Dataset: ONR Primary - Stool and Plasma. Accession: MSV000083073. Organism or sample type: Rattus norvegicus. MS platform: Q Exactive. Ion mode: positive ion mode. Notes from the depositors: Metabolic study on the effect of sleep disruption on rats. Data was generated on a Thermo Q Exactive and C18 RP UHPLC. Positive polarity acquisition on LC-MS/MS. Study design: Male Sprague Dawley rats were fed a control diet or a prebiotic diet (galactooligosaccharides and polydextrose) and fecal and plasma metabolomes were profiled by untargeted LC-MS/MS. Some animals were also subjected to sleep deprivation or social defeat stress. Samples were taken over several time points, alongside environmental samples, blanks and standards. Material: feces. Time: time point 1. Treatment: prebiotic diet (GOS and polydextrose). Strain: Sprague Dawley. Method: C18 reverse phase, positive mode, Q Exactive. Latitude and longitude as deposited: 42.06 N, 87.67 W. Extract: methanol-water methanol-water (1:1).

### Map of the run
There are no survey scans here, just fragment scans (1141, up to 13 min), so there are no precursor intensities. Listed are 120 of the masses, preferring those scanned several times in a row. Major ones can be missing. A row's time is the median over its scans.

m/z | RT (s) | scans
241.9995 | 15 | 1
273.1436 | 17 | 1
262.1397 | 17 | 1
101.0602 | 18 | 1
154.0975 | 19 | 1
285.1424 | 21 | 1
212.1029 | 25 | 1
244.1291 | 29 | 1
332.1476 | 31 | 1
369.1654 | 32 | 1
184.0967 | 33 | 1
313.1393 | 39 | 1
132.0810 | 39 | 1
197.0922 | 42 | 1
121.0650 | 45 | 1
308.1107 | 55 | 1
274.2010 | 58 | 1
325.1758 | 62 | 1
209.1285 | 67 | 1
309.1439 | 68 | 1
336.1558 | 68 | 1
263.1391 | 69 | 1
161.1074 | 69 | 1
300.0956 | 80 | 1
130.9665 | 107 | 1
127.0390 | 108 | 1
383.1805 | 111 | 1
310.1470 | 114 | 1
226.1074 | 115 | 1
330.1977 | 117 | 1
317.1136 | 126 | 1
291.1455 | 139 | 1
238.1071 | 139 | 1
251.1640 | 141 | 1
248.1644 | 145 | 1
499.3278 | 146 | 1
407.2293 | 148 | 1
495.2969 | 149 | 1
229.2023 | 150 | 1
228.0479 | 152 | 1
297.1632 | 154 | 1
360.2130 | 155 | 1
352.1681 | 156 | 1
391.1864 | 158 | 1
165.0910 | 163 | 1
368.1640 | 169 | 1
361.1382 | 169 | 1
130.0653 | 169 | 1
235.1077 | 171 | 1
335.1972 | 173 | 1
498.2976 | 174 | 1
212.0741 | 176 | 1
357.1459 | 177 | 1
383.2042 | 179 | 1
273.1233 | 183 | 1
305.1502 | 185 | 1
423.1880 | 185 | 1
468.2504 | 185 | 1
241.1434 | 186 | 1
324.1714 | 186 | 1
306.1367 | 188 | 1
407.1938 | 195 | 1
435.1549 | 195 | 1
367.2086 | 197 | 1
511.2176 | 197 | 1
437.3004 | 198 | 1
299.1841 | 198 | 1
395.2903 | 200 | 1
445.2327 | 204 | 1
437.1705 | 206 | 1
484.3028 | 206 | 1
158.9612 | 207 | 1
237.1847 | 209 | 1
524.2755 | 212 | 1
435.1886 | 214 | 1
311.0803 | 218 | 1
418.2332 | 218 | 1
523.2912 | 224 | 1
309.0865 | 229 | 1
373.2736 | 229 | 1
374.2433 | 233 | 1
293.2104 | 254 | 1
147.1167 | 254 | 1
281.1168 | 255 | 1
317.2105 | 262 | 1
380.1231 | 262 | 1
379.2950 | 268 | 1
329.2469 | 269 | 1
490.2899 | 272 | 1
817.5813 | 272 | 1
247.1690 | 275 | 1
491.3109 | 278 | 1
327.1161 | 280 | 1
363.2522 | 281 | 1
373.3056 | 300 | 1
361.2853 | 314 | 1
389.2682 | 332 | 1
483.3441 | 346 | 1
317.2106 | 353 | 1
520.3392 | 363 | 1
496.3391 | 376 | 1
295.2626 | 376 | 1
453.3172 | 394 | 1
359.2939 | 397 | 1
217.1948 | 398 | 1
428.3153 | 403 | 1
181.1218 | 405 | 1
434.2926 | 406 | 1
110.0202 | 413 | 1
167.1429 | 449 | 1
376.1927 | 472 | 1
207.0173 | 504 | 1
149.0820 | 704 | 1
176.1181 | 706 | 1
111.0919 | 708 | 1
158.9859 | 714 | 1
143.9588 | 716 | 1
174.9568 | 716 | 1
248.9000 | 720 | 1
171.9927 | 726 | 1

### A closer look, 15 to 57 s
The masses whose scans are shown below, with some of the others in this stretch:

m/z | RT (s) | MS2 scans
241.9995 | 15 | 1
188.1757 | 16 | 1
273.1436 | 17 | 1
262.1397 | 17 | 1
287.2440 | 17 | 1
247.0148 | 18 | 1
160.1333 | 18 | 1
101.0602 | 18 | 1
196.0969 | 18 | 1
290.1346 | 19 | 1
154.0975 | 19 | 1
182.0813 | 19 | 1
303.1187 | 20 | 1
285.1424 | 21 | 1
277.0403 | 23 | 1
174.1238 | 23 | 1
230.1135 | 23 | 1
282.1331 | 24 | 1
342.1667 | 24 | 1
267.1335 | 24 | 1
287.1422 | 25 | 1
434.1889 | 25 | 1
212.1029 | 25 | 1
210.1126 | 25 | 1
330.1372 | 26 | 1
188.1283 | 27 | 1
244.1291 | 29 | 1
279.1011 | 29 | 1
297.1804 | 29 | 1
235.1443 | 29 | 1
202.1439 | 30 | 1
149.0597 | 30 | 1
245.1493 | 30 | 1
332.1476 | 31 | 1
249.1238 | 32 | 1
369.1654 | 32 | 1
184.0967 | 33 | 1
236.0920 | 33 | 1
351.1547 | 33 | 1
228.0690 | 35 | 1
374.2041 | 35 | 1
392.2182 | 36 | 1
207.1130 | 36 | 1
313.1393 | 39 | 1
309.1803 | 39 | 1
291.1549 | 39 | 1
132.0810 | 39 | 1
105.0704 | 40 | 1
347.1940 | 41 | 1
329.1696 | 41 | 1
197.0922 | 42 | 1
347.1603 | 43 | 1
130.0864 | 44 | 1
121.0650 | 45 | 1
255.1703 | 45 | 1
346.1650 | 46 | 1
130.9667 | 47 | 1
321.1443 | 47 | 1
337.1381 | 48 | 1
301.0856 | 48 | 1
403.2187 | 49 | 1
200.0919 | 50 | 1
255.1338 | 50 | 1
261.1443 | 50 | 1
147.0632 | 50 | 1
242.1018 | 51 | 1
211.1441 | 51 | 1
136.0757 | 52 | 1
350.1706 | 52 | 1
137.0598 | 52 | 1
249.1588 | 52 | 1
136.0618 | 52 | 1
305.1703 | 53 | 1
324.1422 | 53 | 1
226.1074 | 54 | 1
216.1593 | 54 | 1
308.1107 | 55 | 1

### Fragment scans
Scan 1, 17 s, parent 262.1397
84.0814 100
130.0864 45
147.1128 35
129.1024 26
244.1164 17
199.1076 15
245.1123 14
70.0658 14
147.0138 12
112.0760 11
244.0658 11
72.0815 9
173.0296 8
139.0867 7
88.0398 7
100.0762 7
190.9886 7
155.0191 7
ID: C10H20N3O5+; most likely C10H19N3O5 as [M+H]+. No structure assigned. (p = 0.94). Class: Carboxylic acids and derivatives.
Candidates for C10H19N3O5 [M+H]+, with the chance of each:
- Alpha-Aspartyl-lysine, NCCCCC(NC(=O)C(N)CC(=O)O)C(=O)O: 0.43
- other: 0.57
Peaks:
- 199.1076 C9H15N2O3+ loss of CH5NO2
- 147.1128 C6H15N2O2+
- 139.0867 C7H11N2O+
- 130.0864 C6H12NO2+
- 129.1024 C6H13N2O+
- 112.0760 C6H10NO+
- 100.0762 C5H10NO+
- 88.0398 C3H6NO2+
- 84.0814 C5H10N+
- 72.0815 C4H10N+
- 70.0658 C4H8N+

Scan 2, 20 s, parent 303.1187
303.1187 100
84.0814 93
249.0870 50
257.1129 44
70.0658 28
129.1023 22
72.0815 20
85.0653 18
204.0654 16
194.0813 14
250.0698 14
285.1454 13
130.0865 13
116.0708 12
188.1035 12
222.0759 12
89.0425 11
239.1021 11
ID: C12H19N2O7+; most likely C12H18N2O7 as [M+H]+. No structure assigned. (p = 0.84). Class: Carboxylic acids and derivatives.
Peaks:
- 303.1187 C12H19N2O7+ (precursor)
- 257.1129 C11H17N2O5+ loss of CH2O2
- 249.0870 C12H13N2O4+ loss of 3 H2O
- 222.0759 C11H12NO4+
- 204.0654 C11H10NO3+
- 194.0813 C10H12NO3+
- 130.0865 C6H12NO2+
- 129.1023 C6H13N2O+
- 116.0708 C5H10NO2+
- 85.0653 C5H9O+
- 84.0814 C5H10N+
- 72.0815 C4H10N+
- 70.0658 C4H8N+

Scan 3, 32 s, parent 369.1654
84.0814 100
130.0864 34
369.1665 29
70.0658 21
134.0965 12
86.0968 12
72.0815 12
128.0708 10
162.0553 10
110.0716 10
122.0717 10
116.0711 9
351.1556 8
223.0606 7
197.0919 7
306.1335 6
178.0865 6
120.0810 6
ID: Formula only (level 4): C17H24N2O7, [M+H]+.
Peaks:
- 369.1665 C17H25N2O7+ (precursor)
- 351.1556 C17H23N2O6+ loss of H2O
- 306.1335 C16H20NO5+ loss of CH5NO2
- 223.0606 C11H11O5+
- 197.0919 C9H13N2O3+
- 178.0865 C10H12NO2+
- 162.0553 C9H8NO2+
- 134.0965 C9H12N+
- 130.0864 C6H12NO2+
- 128.0708 C6H10NO2+
- 120.0810 C8H10N+
- 116.0711 C5H10NO2+
- 86.0968 C5H12N+
- 84.0814 C5H10N+
- 72.0815 C4H10N+
- 70.0658 C4H8N+

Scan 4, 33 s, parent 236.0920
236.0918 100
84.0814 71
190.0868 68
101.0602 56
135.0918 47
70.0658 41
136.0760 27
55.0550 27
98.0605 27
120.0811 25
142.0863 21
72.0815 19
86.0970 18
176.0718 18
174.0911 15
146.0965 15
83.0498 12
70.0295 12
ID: Tentative composition C12H14NO4+. (p = 0.87).
Peaks:
- 236.0918 C12H14NO4+ (precursor)
- 190.0868 C11H12NO2+ loss of CH2O2
- 176.0718 C10H10NO2+ loss of C2H4O2
- 174.0911 C11H12NO+ loss of CH2O3
- 146.0965 C10H12N+ loss of C2H2O4
- 136.0760 C8H10NO+
- 120.0811 C8H10N+
- 101.0602 C5H9O2+
- 98.0605 C5H8NO+
- 84.0814 C5H10N+
- 83.0498 C5H7O+
- 72.0815 C4H10N+
- 70.0658 C4H8N+
- 70.0295 C3H4NO+
- 55.0550 C4H7+

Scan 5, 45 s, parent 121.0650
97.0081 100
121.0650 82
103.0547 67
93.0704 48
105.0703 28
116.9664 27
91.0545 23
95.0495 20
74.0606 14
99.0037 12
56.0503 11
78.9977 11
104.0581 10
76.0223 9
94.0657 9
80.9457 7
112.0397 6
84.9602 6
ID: Ion formula C8H9O+; adduct and structure open.

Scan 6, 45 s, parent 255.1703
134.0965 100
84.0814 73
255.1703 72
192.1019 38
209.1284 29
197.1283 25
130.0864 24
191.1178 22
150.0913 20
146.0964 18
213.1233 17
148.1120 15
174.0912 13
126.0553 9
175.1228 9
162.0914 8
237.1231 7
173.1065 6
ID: Tentative composition C13H23N2O3+. This scan alone may not settle the call. (p = 0.81).
Peaks:
- 255.1703 C13H23N2O3+ (precursor)
- 213.1233 C10H17N2O3+ loss of C3H6
- 209.1284 C11H17N2O2+ loss of C2H6O
- 197.1283 C10H17N2O2+ loss of C3H6O
- 192.1019 C11H14NO2+
- 191.1178 C11H15N2O+
- 175.1228 C11H15N2+
- 174.0912 C11H12NO+
- 162.0914 C10H12NO+
- 150.0913 C9H12NO+
- 148.1120 C10H14N+
- 146.0964 C10H12N+
- 134.0965 C9H12N+
- 130.0864 C6H12NO2+
- 126.0553 C6H8NO2+
- 84.0814 C5H10N+

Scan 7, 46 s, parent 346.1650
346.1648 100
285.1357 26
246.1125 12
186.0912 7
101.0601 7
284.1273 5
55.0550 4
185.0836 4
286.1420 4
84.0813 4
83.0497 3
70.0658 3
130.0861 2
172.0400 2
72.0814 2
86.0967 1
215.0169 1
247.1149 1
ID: Formula candidates: C19H24NO5+ 0.65. If C19H24NO5+: fragments: 246.1125 C14H16NO3+, 186.0912 C12H12NO+, 172.0400 C10H6NO2+, 130.0861 C6H12NO2+, 101.0601 C5H9O2+, 86.0967 C5H12N+, 84.0813 C5H10N+, 83.0497 C5H7O+, 72.0814 C4H10N+, 70.0658 C4H8N+, 55.0550 C4H7+. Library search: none.

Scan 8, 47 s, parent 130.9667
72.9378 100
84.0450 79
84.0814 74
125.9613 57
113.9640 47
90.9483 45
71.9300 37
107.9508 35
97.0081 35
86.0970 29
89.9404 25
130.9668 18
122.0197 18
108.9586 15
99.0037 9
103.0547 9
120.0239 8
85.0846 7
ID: Reads as inorganic or metal-containing ion. (p = 0.80)

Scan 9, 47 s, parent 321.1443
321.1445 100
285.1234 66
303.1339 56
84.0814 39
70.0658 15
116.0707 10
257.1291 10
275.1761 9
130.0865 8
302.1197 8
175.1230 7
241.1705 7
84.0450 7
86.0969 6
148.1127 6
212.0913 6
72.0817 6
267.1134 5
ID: C16H21N2O5+; most likely C16H20N2O5 as [M+H]+. No structure assigned. (p = 0.79).
Candidates for C16H20N2O5 [M+H]+, with the chance of each:
- Cc1ncc(CO)c(Cc2nc(C)c(O)c(CO)c2CO)c1O: 0.33
- CC1=C(O)C(=CO)C(CO)=CN1Cc1cnc(C)c(O)c1CO: 0.13
- Cc1ncc(CO)c(CO)c1Oc1c(C)ncc(CO)c1CO: 0.08
- Cc1ncc(Cc2nc(C)c(O)c(CO)c2CO)c(CO)c1O: 0.04
- Cc1ncc(COCc2c(CO)cnc(C)c2O)c(CO)c1O: 0.03
- other: 0.39
Peaks:
- 321.1445 C16H21N2O5+ (precursor)
- 303.1339 C16H19N2O4+ loss of H2O
- 285.1234 C16H17N2O3+ loss of 2 H2O
- 267.1134 C16H15N2O2+ loss of 3 H2O
- 257.1291 C15H17N2O2+ loss of CH2O2 + H2O
- 212.0913 C10H14NO4+
- 175.1230 C11H15N2+
- 148.1127 C10H14N+
- 130.0865 C6H12NO2+
- 116.0707 C5H10NO2+
- 86.0969 C5H12N+
- 84.0814 C5H10N+
- 84.0450 C4H6NO+
- 72.0817 C4H10N+
- 70.0658 C4H8N+

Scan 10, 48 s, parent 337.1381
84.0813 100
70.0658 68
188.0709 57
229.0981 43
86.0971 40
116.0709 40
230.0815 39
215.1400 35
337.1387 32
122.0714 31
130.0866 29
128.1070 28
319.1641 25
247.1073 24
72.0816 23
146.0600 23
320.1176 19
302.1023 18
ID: Neutral losses: H2O + NH3 to 302.1023. By mass alone: 130.0866 C6H12NO2+, 128.1070 C7H14NO+, 122.0714 C6H8N3+, 116.0709 C5H10NO2+, 86.0971 C5H12N+, 84.0813 C5H10N+, 70.0658 C4H8N+. Often a marker: 86.0971 (leucine or isoleucine immonium), 84.0813 (lysine or pipecolate immonium), 70.0658 (proline immonium); isomers are possible. No confident formula. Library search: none.

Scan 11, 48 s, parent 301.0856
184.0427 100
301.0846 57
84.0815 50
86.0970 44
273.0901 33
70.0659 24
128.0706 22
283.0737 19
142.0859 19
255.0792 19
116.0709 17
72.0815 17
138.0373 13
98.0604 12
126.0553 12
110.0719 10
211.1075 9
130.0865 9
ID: C12H17N2O5S+; most likely C12H16N2O5S as [M+H]+. No structure assigned. (p = 0.75).
Peaks:
- 301.0846 C12H17N2O5S+ (precursor)
- 273.0901 C11H17N2O4S+ loss of CO
- 211.1075 C10H15N2O3+ loss of C2H2O2S
- 184.0427 C8H10NO2S+
- 142.0859 C7H12NO2+
- 138.0373 C7H8NS+
- 130.0865 C6H12NO2+
- 128.0706 C6H10NO2+
- 126.0553 C6H8NO2+
- 116.0709 C5H10NO2+
- 98.0604 C5H8NO+
- 86.0970 C5H12N+
- 84.0815 C5H10N+
- 72.0815 C4H10N+
- 70.0659 C4H8N+

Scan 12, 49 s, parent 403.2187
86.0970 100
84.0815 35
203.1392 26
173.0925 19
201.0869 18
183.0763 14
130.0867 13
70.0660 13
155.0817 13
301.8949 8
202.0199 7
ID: C17H31N4O7+; most likely C17H30N4O7 as [M+H]+. No structure assigned. (p = 0.95).
Peaks:
- 203.1392 C9H19N2O3+
- 201.0869 C8H13N2O4+
- 183.0763 C8H11N2O3+
- 173.0925 C7H13N2O3+
- 155.0817 C7H11N2O2+
- 130.0867 C6H12NO2+
- 86.0970 C5H12N+
- 84.0815 C5H10N+
- 70.0660 C4H8N+

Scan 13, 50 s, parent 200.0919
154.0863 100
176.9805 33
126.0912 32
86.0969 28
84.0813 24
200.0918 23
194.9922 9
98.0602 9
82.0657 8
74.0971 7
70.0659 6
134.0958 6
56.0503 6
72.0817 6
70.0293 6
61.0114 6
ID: Ion formula C9H14NO4+; adduct and structure open. (p = 1.00).
Candidates for C9H13NO4 [M+H]+, with the chance of each:
- 1-(2-oxopropanoyl)piperidine-2-carboxylic acid, CC(=O)C(=O)N1CCCCC1C(=O)O: 0.33
- 1-(2-oxobutanoyl)pyrrolidine-2-carboxylic acid, CCC(=O)C(=O)N1CCCC1C(=O)O: 0.05
- other: 0.62
Peaks:
- 200.0918 C9H14NO4+ (precursor)
- 154.0863 C8H12NO2+ loss of CH2O2
- 126.0912 C7H12NO+ loss of C2H2O3
- 98.0602 C5H8NO+
- 86.0969 C5H12N+
- 84.0813 C5H10N+
- 82.0657 C5H8N+
- 72.0817 C4H10N+
- 70.0659 C4H8N+
- 70.0293 C3H4NO+
- 56.0503 C3H6N+

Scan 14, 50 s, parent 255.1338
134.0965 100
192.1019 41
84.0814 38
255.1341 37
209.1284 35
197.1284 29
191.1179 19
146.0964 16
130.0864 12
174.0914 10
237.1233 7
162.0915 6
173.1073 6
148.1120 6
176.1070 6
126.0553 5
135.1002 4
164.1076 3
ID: C12H19N2O4+; most likely C12H18N2O4 as [M+H]+. No structure assigned. (p = 0.99).
Candidates for C12H18N2O4 [M+H]+, with the chance of each:
- pyrraline, NC(CCCCn1c(C=O)ccc1CO)C(=O)O: 0.09
- NC(CCCCn1cccc1C(=O)CO)C(=O)O (in silico): 0.05
- other: 0.86
Peaks:
- 255.1341 C12H19N2O4+ (precursor)
- 237.1233 C12H17N2O3+ loss of H2O
- 209.1284 C11H17N2O2+ loss of CH2O2
- 197.1284 C10H17N2O2+ loss of C2H2O2
- 192.1019 C11H14NO2+ loss of CH5NO2
- 191.1179 C11H15N2O+ loss of CH2O2 + H2O
- 176.1070 C11H14NO+ loss of CH5NO3
- 174.0914 C11H12NO+
- 173.1073 C11H13N2+
- 162.0915 C10H12NO+ loss of C2H7NO3
- 148.1120 C10H14N+
- 146.0964 C10H12N+
- 134.0965 C9H12N+
- 130.0864 C6H12NO2+
- 126.0553 C6H8NO2+
- 84.0814 C5H10N+

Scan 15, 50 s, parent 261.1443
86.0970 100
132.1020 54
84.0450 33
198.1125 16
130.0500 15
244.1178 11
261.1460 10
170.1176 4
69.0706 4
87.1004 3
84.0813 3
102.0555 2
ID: C11H20N2O5, seen as [M+H]+. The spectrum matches gamma-Glutamylleucine, CC(C)CC(NC(=O)CCC(N)C(=O)O)C(=O)O (MSI level 2). No standard was run, so an isomer is possible. Class: Organic acids and derivatives > Carboxylic acids and derivatives.
Peaks:
- 261.1460 C11H21N2O5+ (precursor)
- 244.1178 C11H18NO5+ loss of NH3
- 198.1125 C10H16NO3+ loss of CH5NO2
- 170.1176 C9H16NO2+ loss of C2H5NO3
- 132.1020 C6H14NO2+
- 130.0500 C5H8NO3+
- 102.0555 C4H8NO2+
- 86.0970 C5H12N+
- 84.0450 C4H6NO+

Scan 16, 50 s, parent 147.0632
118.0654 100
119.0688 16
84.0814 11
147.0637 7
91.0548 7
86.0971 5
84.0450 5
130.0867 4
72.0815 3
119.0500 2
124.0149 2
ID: No confident formula. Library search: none.

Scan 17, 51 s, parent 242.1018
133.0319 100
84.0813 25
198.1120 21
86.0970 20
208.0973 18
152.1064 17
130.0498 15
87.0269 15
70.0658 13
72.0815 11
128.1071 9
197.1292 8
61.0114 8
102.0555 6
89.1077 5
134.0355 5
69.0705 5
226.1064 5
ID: Tentative composition C11H16NO5+.

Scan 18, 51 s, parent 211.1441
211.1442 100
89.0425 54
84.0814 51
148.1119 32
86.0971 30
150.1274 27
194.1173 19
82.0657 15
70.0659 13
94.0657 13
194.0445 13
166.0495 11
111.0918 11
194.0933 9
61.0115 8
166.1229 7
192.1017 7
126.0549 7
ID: Ion formula C11H19N2O2+; adduct and structure open. (p = 0.98).
Peaks:
- 211.1442 C11H19N2O2+ (precursor)
- 194.1173 C11H16NO2+ loss of NH3
- 166.1229 C10H16NO+ loss of CH3NO
- 150.1274 C10H16N+ loss of CH3NO2
- 148.1119 C10H14N+ loss of CH5NO2
- 126.0549 C6H8NO2+ loss of C5H11N
- 111.0918 C6H11N2+
- 94.0657 C6H8N+
- 86.0971 C5H12N+
- 84.0814 C5H10N+
- 82.0657 C5H8N+
- 70.0659 C4H8N+

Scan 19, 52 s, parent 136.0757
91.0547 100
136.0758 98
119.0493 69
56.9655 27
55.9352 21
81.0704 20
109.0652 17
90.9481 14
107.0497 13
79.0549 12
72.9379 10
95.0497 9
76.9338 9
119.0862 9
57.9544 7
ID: Ion formula C8H10NO+; adduct and structure open. Possibly formed in the source. (p = 1.00).
Peaks:
- 136.0758 C8H10NO+ (precursor)
- 119.0493 C8H7O+ loss of NH3
- 109.0652 C7H9O+ loss of HCN
- 107.0497 C7H7O+ loss of CH3N
- 95.0497 C6H7O+ loss of C2H3N
- 91.0547 C7H7+ loss of CH3NO
- 81.0704 C6H9+ loss of C2HNO
- 79.0549 C6H7+ loss of C2H3NO

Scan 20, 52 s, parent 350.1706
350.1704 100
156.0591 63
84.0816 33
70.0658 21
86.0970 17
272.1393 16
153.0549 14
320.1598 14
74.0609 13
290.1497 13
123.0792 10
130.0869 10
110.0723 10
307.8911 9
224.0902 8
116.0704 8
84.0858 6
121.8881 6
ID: Neutral losses: C2H4O2 to 290.1497. By mass alone: 153.0549 C8H9O3+, 130.0869 C6H12NO2+, 116.0704 C5H10NO2+, 86.0970 C5H12N+, 70.0658 C4H8N+. Often a marker: 86.0970 (leucine or isoleucine immonium), 70.0658 (proline immonium); isomers are possible. No confident formula. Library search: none.

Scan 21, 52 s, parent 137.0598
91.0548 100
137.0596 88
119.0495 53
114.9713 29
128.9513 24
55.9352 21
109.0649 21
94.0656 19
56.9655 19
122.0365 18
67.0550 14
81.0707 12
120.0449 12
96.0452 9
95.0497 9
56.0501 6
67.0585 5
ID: C8H9O2+; most likely C8H8O2 as [M+H]+. No structure assigned. (p = 0.94).
Candidates for C8H8O2 [M+H]+, with the chance of each:
- Phenylacetic acid, O=C(O)Cc1ccccc1: 0.37
- 2'-Hydroxyacetophenone, CC(=O)c1ccccc1O: 0.05
- 3,4-Dihydroxystyrene, C=Cc1ccc(O)c(O)c1: 0.04
- other: 0.54
Peaks:
- 137.0596 C8H9O2+ (precursor)
- 122.0365 C7H6O2+•
- 119.0495 C8H7O+ loss of H2O
- 109.0649 C7H9O+ loss of CO
- 95.0497 C6H7O+ loss of C2H2O
- 91.0548 C7H7+ loss of CH2O2
- 81.0707 C6H9+ loss of C2O2
- 67.0550 C5H7+ loss of C3H2O2

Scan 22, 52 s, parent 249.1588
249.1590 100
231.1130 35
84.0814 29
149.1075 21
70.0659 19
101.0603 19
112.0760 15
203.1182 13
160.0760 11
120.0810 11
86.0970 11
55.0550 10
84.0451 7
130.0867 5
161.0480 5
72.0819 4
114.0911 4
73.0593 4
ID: Neutral losses: C2H6O to 203.1182. By mass alone: 149.1075 C9H13N2+, 130.0867 C6H12NO2+, 120.0810 C8H10N+, 112.0760 C6H10NO+, 101.0603 C5H9O2+, 86.0970 C5H12N+, 84.0814 C5H10N+, 84.0451 C4H6NO+, 70.0659 C4H8N+. Often a marker: 120.0810 (phenylalanine immonium), 86.0970 (leucine or isoleucine immonium), 84.0814 (lysine or pipecolate immonium); isomers are possible. No confident formula. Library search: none.

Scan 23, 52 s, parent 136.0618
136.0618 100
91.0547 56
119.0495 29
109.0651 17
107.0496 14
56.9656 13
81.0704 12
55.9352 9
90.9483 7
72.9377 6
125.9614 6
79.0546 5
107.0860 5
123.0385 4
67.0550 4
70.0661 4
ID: Ion formula C5H6N5+; adduct and structure open. This scan alone may not settle the call. Some main peaks are unassigned, so the spectrum may be mixed.

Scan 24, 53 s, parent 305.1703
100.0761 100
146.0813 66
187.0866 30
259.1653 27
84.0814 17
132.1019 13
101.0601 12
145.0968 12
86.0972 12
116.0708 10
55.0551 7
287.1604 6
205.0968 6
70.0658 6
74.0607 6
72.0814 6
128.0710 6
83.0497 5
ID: C13H25N2O6+; most likely C13H24N2O6 as [M+H]+. No structure assigned. (p = 0.97). Class: Carboxylic acids and derivatives.
Candidates for C13H24N2O6 [M+H]+, with the chance of each:
- CCC(C)C(NC(=O)C(NC(C)C(=O)O)C(C)O)C(=O)O (in silico): 0.05
- CCC(C)C(NC(=O)C(C)NC(C(=O)O)C(C)O)C(=O)O (in silico): 0.05
- other: 0.90
Peaks:
- 287.1604 C13H23N2O5+ loss of H2O
- 259.1653 C12H23N2O4+ loss of CH2O2
- 205.0968 C11H13N2O2+
- 187.0866 C11H11N2O+
- 146.0813 C6H12NO3+
- 145.0968 C6H13N2O2+
- 132.1019 C6H14NO2+
- 128.0710 C6H10NO2+
- 116.0708 C5H10NO2+
- 101.0601 C5H9O2+
- 100.0761 C5H10NO+
- 86.0972 C5H12N+
- 84.0814 C5H10N+
- 83.0497 C5H7O+
- 74.0607 C3H8NO+
- 72.0814 C4H10N+
- 70.0658 C4H8N+
- 55.0551 C4H7+

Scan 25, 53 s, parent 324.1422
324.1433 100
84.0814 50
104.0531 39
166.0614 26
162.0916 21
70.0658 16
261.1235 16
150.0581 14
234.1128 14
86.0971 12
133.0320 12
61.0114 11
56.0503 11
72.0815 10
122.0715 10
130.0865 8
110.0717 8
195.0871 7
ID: By mass alone: 130.0865 C6H12NO2+, 122.0715 C6H8N3+, 110.0717 C5H8N3+, 86.0971 C5H12N+, 84.0814 C5H10N+, 72.0815 C4H10N+, 70.0658 C4H8N+. Often a marker: 110.0717 (histidine immonium), 86.0971 (leucine or isoleucine immonium), 84.0814 (lysine or pipecolate immonium); isomers are possible. No confident formula. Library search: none.

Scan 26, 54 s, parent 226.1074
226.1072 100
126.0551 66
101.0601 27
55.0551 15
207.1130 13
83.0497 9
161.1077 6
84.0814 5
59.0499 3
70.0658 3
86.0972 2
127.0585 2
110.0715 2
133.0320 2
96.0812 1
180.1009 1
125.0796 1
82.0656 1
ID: C11H16NO4+; most likely C11H15NO4 as [M+H]+. No structure assigned. (p = 0.77).
Candidates for C11H15NO4 [M+H]+, with the chance of each:
- 5-(3-hydroxy-2-methyl-4-oxo-1-pyridinyl)pentanoic acid, Cc1c(O)c(=O)ccn1CCCCC(=O)O: 0.17
- other: 0.83
Peaks:
- 226.1072 C11H16NO4+ (precursor)
- 126.0551 C6H8NO2+
- 101.0601 C5H9O2+
- 84.0814 C5H10N+
- 83.0497 C5H7O+
- 70.0658 C4H8N+
- 59.0499 C3H7O+
- 55.0551 C4H7+

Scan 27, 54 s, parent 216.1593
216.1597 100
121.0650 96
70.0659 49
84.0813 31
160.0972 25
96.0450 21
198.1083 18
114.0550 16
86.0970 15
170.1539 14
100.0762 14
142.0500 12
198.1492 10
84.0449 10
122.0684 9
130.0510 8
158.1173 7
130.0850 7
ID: C11H22NO3+; most likely C11H21NO3 as [M+H]+. No structure assigned. (p = 0.82).
Candidates for C11H21NO3 [M+H]+, with the chance of each:
- CC(=O)CC(C)NC(CC(C)C)C(=O)O: 0.07
- CCC=CCCCNC(C(=O)O)C(C)O: 0.05
- CCC(C)C(NC(C)CC(C)=O)C(=O)O: 0.03
- other: 0.85
Peaks:
- 216.1597 C11H22NO3+ (precursor)
- 198.1492 C11H20NO2+ loss of H2O
- 170.1539 C10H20NO+ loss of CH2O2
- 160.0972 C7H14NO3+ loss of C4H8
- 158.1173 C8H16NO2+ loss of C3H6O
- 130.0510 C5H8NO3+ loss of C6H14
- 121.0650 C8H9O+
- 114.0550 C5H8NO2+
- 100.0762 C5H10NO+
- 96.0450 C5H6NO+
- 86.0970 C5H12N+
- 84.0813 C5H10N+
- 84.0449 C4H6NO+
- 70.0659 C4H8N+

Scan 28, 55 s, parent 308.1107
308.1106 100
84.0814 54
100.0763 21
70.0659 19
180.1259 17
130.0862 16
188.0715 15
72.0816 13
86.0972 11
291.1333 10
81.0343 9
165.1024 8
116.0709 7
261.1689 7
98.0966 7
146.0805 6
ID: Tentative composition C13H19NNaO6+. Another ion of the same compound would help confirm this. (p = 0.55).
Peaks:
- 308.1106 C13H19NNaO6+ (precursor)
- 188.0715 C11H10NO2+
- 146.0805 C6H12NO3+
- 130.0862 C6H12NO2+
- 116.0709 C5H10NO2+
- 100.0763 C5H10NO+
- 98.0966 C6H12N+
- 86.0972 C5H12N+
- 84.0814 C5H10N+
- 81.0343 C5H5O+
- 72.0816 C4H10N+
- 70.0659 C4H8N+

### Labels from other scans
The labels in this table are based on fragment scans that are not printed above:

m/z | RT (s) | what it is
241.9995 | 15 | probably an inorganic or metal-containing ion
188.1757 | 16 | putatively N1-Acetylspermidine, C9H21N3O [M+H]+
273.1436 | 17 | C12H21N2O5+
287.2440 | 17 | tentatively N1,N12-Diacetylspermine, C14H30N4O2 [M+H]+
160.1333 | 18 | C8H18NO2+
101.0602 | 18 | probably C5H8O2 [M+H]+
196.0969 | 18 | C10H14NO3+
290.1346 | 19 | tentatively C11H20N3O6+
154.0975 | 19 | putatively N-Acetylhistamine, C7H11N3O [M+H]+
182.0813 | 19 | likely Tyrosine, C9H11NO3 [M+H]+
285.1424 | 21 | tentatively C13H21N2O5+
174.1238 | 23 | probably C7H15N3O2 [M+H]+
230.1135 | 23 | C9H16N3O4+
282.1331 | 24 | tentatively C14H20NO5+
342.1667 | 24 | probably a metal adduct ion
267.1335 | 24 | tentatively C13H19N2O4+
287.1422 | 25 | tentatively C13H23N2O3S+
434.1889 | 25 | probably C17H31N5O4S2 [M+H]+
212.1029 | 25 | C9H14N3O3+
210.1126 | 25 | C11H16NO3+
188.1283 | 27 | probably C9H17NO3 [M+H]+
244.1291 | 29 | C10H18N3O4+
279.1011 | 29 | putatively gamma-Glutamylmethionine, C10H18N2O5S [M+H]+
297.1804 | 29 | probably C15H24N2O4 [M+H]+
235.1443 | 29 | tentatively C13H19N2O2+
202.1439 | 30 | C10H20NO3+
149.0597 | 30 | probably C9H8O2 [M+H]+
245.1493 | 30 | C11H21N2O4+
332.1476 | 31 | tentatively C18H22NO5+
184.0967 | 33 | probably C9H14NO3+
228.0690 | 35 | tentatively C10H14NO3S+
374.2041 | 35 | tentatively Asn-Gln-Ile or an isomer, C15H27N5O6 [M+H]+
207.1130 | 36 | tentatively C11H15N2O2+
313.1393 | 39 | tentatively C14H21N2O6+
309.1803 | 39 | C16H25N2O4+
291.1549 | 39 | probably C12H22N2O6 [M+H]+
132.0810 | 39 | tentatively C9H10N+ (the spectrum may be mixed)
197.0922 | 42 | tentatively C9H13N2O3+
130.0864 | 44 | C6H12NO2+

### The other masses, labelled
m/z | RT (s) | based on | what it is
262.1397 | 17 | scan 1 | probably C10H19N3O5 [M+H]+
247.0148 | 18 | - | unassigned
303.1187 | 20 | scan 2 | probably C12H18N2O7 [M+H]+
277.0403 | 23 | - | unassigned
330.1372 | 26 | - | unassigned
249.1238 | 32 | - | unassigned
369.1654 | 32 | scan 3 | probably C17H24N2O7 [M+H]+
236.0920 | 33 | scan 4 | tentatively C12H14NO4+
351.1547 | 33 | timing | probably [M+H-H2O]+ of the molecule that gives 369.1654 (C17H24N2O7)
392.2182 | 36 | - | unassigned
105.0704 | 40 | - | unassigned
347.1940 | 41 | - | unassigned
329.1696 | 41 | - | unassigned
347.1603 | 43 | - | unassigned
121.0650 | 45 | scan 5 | probably C8H9O+
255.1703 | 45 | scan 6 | tentatively C13H23N2O3+
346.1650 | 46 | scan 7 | unassigned
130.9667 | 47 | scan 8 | probably an inorganic or metal-containing ion
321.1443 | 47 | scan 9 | probably C16H20N2O5 [M+H]+
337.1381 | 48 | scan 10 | unassigned
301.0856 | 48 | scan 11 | probably C12H16N2O5S [M+H]+
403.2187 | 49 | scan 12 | probably C17H30N4O7 [M+H]+
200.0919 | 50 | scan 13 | C9H14NO4+
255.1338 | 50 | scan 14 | probably C12H18N2O4 [M+H]+
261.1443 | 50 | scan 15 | putatively gamma-Glutamylleucine or an isomer, C11H20N2O5 [M+H]+
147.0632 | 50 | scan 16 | unassigned
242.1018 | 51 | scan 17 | tentatively C11H16NO5+
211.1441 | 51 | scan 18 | C11H19N2O2+
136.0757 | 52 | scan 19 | C8H10NO+
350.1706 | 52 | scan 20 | unassigned
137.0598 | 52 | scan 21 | probably C8H8O2 [M+H]+
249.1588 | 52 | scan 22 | unassigned
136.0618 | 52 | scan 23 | probably C5H6N5+ (the spectrum may be mixed)
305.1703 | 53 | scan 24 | probably C13H24N2O6 [M+H]+
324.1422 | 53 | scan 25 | unassigned
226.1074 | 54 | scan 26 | probably C11H15NO4 [M+H]+
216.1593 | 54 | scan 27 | probably C11H21NO3 [M+H]+
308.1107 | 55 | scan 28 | tentatively C13H19NNaO6+

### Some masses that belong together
- At 32 s, 2 masses probably come from one molecule, C17H24N2O7: 369.1654 [M+H]+ and 351.1547 [M+H-H2O]+.